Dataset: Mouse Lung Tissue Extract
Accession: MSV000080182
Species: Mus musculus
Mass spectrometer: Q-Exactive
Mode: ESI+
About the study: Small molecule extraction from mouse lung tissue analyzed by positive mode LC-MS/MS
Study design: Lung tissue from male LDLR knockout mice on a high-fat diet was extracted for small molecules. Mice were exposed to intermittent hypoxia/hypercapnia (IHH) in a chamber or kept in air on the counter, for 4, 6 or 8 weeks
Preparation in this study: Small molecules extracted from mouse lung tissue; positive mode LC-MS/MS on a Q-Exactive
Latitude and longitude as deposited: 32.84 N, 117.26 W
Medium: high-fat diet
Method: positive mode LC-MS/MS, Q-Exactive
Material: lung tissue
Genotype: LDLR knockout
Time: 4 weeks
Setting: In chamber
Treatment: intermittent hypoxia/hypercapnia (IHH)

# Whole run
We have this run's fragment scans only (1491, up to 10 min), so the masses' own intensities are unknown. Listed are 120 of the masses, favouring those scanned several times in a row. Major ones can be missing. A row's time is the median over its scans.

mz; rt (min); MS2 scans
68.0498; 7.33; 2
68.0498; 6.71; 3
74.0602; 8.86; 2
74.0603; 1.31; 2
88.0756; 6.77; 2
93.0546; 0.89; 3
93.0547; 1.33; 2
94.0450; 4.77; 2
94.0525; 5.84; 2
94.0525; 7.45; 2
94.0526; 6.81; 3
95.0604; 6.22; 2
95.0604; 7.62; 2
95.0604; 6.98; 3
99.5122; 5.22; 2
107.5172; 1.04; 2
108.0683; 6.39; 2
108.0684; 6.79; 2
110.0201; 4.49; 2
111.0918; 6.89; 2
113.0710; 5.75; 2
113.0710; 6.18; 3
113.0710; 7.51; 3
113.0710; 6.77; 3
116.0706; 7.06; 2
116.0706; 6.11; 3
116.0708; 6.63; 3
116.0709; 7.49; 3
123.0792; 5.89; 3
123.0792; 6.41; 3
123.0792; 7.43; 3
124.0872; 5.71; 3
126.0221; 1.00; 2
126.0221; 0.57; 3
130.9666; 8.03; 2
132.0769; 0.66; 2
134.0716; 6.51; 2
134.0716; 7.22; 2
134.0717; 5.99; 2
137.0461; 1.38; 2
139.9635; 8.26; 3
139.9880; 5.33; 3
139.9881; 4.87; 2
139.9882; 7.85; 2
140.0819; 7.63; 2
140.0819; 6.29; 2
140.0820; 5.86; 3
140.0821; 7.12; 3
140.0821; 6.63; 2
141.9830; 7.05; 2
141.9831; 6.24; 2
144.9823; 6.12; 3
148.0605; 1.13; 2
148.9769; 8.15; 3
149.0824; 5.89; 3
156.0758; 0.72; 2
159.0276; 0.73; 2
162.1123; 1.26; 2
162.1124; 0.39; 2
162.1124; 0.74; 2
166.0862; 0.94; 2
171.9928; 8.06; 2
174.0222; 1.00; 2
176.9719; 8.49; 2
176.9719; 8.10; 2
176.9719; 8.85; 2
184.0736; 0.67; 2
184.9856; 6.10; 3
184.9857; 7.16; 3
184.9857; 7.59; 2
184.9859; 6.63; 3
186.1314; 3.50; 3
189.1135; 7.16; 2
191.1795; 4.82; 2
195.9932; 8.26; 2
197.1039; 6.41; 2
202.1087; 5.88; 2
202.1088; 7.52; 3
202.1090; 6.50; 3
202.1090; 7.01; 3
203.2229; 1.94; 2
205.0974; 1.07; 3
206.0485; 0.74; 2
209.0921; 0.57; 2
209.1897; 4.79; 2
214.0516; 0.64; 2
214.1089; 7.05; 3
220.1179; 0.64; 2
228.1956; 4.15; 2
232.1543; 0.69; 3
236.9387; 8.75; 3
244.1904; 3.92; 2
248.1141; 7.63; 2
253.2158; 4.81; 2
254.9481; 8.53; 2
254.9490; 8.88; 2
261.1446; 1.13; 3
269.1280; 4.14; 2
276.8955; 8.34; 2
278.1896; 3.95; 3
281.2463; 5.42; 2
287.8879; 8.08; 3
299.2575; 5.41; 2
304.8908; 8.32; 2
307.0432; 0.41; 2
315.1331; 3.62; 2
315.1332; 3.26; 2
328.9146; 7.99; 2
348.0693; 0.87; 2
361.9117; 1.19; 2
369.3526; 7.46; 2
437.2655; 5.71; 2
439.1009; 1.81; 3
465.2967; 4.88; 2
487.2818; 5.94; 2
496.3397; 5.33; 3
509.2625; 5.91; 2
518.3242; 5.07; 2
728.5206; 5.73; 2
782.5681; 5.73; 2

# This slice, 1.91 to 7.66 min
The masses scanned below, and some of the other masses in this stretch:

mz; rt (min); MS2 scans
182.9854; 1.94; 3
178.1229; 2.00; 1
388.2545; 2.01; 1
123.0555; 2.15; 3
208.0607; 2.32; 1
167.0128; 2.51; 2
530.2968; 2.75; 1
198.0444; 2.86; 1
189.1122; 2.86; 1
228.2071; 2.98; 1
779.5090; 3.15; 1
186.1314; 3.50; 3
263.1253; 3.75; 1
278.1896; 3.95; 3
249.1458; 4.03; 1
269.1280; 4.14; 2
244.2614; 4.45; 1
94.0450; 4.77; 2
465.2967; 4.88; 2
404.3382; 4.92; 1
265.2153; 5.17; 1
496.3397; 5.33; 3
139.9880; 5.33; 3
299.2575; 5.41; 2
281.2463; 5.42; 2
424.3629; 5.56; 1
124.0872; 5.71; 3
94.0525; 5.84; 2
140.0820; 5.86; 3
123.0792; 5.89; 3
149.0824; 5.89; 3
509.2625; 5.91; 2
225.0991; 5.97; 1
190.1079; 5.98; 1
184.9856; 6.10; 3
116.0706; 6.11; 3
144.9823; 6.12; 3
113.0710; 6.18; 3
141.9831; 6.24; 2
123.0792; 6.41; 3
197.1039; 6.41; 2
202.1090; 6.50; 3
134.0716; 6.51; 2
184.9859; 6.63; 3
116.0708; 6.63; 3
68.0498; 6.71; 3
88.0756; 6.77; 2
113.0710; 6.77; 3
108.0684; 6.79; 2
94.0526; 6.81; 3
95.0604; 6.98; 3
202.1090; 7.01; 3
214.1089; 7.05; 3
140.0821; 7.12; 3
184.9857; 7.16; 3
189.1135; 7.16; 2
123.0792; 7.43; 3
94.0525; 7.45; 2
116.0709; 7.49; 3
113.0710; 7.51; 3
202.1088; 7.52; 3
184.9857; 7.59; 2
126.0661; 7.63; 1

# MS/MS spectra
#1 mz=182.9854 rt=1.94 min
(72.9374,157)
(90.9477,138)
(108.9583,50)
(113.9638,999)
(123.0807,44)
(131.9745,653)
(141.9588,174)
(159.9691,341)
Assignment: Reads as inorganic or metal-containing ion. Estimated probability 0.80.

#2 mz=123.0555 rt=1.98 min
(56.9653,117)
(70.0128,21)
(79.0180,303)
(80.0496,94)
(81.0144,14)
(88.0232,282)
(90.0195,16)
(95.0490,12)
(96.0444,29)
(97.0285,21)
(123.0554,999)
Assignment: Mass differences fit HNCO to 80.0496. C6H7N2O+; most likely C6H6N2O as [M+H]+. No structure assigned.

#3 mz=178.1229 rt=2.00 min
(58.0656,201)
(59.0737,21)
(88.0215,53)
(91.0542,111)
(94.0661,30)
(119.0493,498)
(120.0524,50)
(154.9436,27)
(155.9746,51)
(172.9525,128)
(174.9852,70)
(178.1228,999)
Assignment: Mass differences fit C3H9N to 119.0493. Composition C11H16NO+; not identified further. A better scan would help confirm this. Estimated probability 0.96.
Structure candidates for C11H16NO [M]+, most likely first:
- (2-formylphenyl)methyl-trimethylazanium, C[N+](C)(C)Cc1ccccc1C=O, p=0.25
- (3-formylphenyl)methyl-trimethylazanium, C[N+](C)(C)Cc1cccc(C=O)c1, p=0.20
- trimethyl(phenacyl)azanium, C[N+](C)(C)CC(=O)c1ccccc1, p=0.09
- none of these, p=0.46

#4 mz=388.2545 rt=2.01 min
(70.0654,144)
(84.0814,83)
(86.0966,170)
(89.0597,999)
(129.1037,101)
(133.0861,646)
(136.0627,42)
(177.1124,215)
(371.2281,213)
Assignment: Mass differences fit NH3 to 371.2281. [M+NH4]+ of C16H34O9, probably Octaethylene glycol, OCCOCCOCCOCCOCCOCCOCCOCCO. Estimated probability 0.89.
Structure candidates for C16H34O9 [M+NH4]+, most likely first:
- Octaethylene glycol, OCCOCCOCCOCCOCCOCCOCCOCCO, p=0.89
- none of these, p=0.11

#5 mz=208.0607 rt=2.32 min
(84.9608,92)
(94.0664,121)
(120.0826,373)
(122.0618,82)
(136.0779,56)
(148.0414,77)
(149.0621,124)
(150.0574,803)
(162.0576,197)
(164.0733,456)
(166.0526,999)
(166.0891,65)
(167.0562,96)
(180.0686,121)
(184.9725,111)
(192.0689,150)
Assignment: Ion formula probably C10H10NO4+. Another ion of the same compound would help confirm this. Much of the strong signal is not assigned to this ion.

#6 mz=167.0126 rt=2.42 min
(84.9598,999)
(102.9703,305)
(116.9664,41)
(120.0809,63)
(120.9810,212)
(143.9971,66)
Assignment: Reads as inorganic or metal-containing ion. Estimated probability 0.80.

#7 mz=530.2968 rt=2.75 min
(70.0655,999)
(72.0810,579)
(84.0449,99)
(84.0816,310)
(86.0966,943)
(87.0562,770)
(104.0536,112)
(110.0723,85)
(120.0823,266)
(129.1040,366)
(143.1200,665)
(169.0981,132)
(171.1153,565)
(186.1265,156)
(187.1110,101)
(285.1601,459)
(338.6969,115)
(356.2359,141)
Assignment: By mass alone: 87.0562 C3H7N2O+, 86.0966 C5H12N+, 84.0816 C5H10N+, 72.0810 C4H10N+, 70.0655 C4H8N+. Possible markers: 86.0966 (leucine or isoleucine immonium), 84.0816 (lysine or pipecolate immonium), 70.0655 (proline immonium). Formula: undetermined. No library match.

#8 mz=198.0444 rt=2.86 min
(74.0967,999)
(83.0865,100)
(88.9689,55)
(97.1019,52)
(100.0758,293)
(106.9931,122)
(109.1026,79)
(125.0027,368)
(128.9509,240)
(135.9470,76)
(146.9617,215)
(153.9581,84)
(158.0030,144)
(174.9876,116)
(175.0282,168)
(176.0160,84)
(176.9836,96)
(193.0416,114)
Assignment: By mass alone: 74.0967 C4H12N+. Formula: undetermined. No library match.

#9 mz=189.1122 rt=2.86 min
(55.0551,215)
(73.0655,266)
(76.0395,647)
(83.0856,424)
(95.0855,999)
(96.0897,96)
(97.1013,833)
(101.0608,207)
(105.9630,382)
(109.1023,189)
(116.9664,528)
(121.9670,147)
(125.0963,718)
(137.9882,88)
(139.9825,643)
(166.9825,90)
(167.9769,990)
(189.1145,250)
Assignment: Mass differences fit CH2O2 + H2O to 125.0963. C9H17O4+; most likely C9H16O4 as [M+H]+. No structure assigned. Estimated probability 0.79.

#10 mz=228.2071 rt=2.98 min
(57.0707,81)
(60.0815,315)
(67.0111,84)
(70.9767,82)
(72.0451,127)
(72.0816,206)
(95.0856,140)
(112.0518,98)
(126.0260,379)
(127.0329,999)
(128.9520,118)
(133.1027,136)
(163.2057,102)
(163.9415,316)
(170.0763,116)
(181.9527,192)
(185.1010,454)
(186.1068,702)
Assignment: By mass alone: 95.0856 C7H11+, 72.0816 C4H10N+, 72.0451 C3H6NO+, 60.0815 C3H10N+, 57.0707 C4H9+. Formula: undetermined. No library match.

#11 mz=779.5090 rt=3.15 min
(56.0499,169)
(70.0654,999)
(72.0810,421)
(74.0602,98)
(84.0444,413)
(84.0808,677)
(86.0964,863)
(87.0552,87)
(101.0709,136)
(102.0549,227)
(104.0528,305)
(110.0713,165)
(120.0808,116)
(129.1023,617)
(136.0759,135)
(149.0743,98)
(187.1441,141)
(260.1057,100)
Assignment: By mass alone: 86.0964 C5H12N+, 84.0808 C5H10N+, 84.0444 C4H6NO+, 72.0810 C4H10N+, 70.0654 C4H8N+. Possible markers: 86.0964 (leucine or isoleucine immonium), 84.0808 (lysine or pipecolate immonium), 84.0444 (glutamate or glutamine fragment). Formula: undetermined. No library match.

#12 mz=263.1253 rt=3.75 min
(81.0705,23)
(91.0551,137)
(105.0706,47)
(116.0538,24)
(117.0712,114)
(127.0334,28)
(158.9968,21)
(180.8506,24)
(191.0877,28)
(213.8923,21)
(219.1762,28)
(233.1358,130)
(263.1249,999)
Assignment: Ion formula probably C13H20NaO4+. Another ion of the same compound would help confirm this.

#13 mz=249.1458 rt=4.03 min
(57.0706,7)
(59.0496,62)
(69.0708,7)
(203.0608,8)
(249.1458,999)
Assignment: C13H22NaO3+; most likely C13H22O3 as [M+Na]+. No structure assigned. Another ion of the same compound would help confirm this. Estimated probability 0.89.

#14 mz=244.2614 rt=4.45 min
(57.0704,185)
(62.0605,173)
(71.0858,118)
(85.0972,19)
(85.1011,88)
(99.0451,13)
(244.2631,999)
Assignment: C15H34NO+; most likely C15H33NO as [M+H]+. No structure assigned. A better scan would help confirm this. Estimated probability 0.78.
Structure candidates for C15H33NO [M+H]+, most likely first:
- 2-(tridecan-2-ylamino)ethanol, CCCCCCCCCCCC(C)NCCO, p=0.11
- none of these, p=0.89

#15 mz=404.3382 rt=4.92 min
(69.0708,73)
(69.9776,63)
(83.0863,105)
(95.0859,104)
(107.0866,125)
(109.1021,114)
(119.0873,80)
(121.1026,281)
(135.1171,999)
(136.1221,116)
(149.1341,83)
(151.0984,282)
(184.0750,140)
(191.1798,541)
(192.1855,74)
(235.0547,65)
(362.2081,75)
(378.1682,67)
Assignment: Ion formula probably C22H46NO5+. Estimated probability 0.73.

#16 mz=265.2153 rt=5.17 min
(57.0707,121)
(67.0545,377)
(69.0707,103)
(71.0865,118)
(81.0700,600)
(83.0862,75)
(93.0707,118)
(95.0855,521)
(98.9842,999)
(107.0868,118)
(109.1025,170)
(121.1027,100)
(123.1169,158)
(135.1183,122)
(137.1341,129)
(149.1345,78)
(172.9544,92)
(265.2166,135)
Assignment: Composition C17H29O2+; not identified further. Estimated probability 1.00.

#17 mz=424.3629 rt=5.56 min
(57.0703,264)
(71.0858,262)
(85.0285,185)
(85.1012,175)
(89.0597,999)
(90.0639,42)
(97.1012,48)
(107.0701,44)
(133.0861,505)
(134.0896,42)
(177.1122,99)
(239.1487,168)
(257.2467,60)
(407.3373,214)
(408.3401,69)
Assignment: Mass differences fit NH3 to 407.3373. [M+NH4]+ of C22H46O6; a weak lead is Laureth-5, CCCCCCCCCCCCOCCOCCOCCOCCOCCO or something close to it. Estimated probability 0.69.

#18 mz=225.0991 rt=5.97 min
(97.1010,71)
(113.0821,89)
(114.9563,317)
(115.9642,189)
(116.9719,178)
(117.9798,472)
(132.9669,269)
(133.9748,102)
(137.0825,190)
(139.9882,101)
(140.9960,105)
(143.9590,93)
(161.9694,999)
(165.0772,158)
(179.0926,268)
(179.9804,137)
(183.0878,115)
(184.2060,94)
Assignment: Mass differences fit C2H2O to 183.0878, C2H4O2 to 165.0772. Ion formula probably C9H13N4O3+. The call may need more than this one scan. Much of the strong signal is not assigned to this ion.

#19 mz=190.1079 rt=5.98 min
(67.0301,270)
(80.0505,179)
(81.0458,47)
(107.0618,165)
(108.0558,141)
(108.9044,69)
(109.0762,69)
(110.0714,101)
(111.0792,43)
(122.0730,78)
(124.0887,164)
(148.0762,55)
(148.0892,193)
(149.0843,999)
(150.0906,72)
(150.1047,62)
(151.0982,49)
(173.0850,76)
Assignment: Ion formula probably C9H12N5+. A better scan would help confirm this. Much of the strong signal is not assigned to this ion.

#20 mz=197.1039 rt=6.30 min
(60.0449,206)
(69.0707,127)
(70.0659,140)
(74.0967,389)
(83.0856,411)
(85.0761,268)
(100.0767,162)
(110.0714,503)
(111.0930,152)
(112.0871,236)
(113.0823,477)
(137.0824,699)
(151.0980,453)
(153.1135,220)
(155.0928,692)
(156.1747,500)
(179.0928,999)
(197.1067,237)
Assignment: Mass differences fit H2O to 179.0928, C2H2O to 155.0928, CH2O2 to 151.0980, C2H4O2 to 137.0824. C8H13N4O2+; most likely C8H12N4O2 as [M+H]+. No structure assigned. Estimated probability 0.85.

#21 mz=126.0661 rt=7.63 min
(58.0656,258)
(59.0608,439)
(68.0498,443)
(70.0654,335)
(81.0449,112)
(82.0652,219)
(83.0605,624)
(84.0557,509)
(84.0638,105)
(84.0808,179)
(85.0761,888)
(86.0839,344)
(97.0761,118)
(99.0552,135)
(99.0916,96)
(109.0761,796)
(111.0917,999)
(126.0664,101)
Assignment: Mass differences fit HCN to 99.0552, C2H2O to 84.0557, HNCO to 83.0605, CH3NO to 81.0449. C5H8N3O+; most likely C5H7N3O as [M+H]+. No structure assigned.

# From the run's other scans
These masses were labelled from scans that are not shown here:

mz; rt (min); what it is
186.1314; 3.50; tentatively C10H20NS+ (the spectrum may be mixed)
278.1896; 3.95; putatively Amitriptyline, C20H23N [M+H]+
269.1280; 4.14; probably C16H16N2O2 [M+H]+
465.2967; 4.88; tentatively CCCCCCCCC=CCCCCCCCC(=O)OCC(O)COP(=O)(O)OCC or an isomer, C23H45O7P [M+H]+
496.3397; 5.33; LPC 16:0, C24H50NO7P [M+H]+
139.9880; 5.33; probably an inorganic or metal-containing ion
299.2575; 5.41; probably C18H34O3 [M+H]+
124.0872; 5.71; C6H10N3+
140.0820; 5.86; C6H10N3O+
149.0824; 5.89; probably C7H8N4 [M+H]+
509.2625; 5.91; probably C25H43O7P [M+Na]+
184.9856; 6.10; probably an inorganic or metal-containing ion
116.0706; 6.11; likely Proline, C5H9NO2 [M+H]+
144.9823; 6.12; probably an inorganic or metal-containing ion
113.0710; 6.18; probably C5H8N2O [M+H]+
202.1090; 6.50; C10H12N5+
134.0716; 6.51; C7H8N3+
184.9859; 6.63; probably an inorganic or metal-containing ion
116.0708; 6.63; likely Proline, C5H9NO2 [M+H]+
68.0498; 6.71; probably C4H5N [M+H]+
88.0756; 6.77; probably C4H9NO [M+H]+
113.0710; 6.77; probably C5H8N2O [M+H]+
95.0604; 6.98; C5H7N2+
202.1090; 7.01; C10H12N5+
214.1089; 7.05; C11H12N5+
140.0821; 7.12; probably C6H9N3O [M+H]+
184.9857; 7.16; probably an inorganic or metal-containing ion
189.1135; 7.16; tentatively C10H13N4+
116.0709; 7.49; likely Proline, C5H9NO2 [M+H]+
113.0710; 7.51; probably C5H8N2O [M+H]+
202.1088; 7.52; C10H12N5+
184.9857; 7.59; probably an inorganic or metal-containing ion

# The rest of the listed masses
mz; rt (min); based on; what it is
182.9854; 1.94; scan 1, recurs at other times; probably an inorganic or metal-containing ion (perhaps background, or a peak's tail)
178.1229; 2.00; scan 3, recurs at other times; probably C11H16NO+ (perhaps background, or a peak's tail)
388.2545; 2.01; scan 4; likely Octaethylene glycol, C16H34O9 [M+NH4]+, usually a lab contaminant
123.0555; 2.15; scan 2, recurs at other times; probably C6H6N2O [M+H]+ (perhaps background, or a peak's tail)
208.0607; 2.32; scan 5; tentatively C10H10NO4+ (the spectrum may be mixed)
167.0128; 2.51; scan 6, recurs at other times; probably an inorganic or metal-containing ion (perhaps background, or a peak's tail)
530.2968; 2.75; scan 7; unlabelled
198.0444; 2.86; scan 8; unlabelled
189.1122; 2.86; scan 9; probably C9H16O4 [M+H]+
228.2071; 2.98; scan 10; unlabelled
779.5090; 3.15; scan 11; unlabelled
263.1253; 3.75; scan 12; tentatively C13H20NaO4+
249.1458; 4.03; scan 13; probably C13H22O3 [M+Na]+
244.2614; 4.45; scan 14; probably C15H33NO [M+H]+
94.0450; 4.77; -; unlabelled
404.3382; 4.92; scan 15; tentatively C22H46NO5+
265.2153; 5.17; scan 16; C17H29O2+
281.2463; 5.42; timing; probably [M+H-H2O]+ of the molecule that gives 299.2575 (C18H34O3)
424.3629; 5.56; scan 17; tentatively Laureth-5 or an isomer, C22H46O6 [M+NH4]+, usually a lab contaminant
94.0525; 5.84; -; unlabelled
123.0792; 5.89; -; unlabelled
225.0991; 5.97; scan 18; tentatively C9H13N4O3+ (the spectrum may be mixed)
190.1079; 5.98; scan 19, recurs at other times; tentatively C9H12N5+ (the spectrum may be mixed) (perhaps background, or a peak's tail)
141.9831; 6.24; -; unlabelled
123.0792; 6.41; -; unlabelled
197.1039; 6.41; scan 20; probably C8H12N4O2 [M+H]+
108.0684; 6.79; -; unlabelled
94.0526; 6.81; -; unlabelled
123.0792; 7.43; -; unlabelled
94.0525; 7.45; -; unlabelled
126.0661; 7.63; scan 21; probably C5H7N3O [M+H]+

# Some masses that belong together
- At 5.41 min, 2 masses probably come from one molecule, C18H34O3: 299.2575 [M+H]+ and 281.2463 [M+H-H2O]+.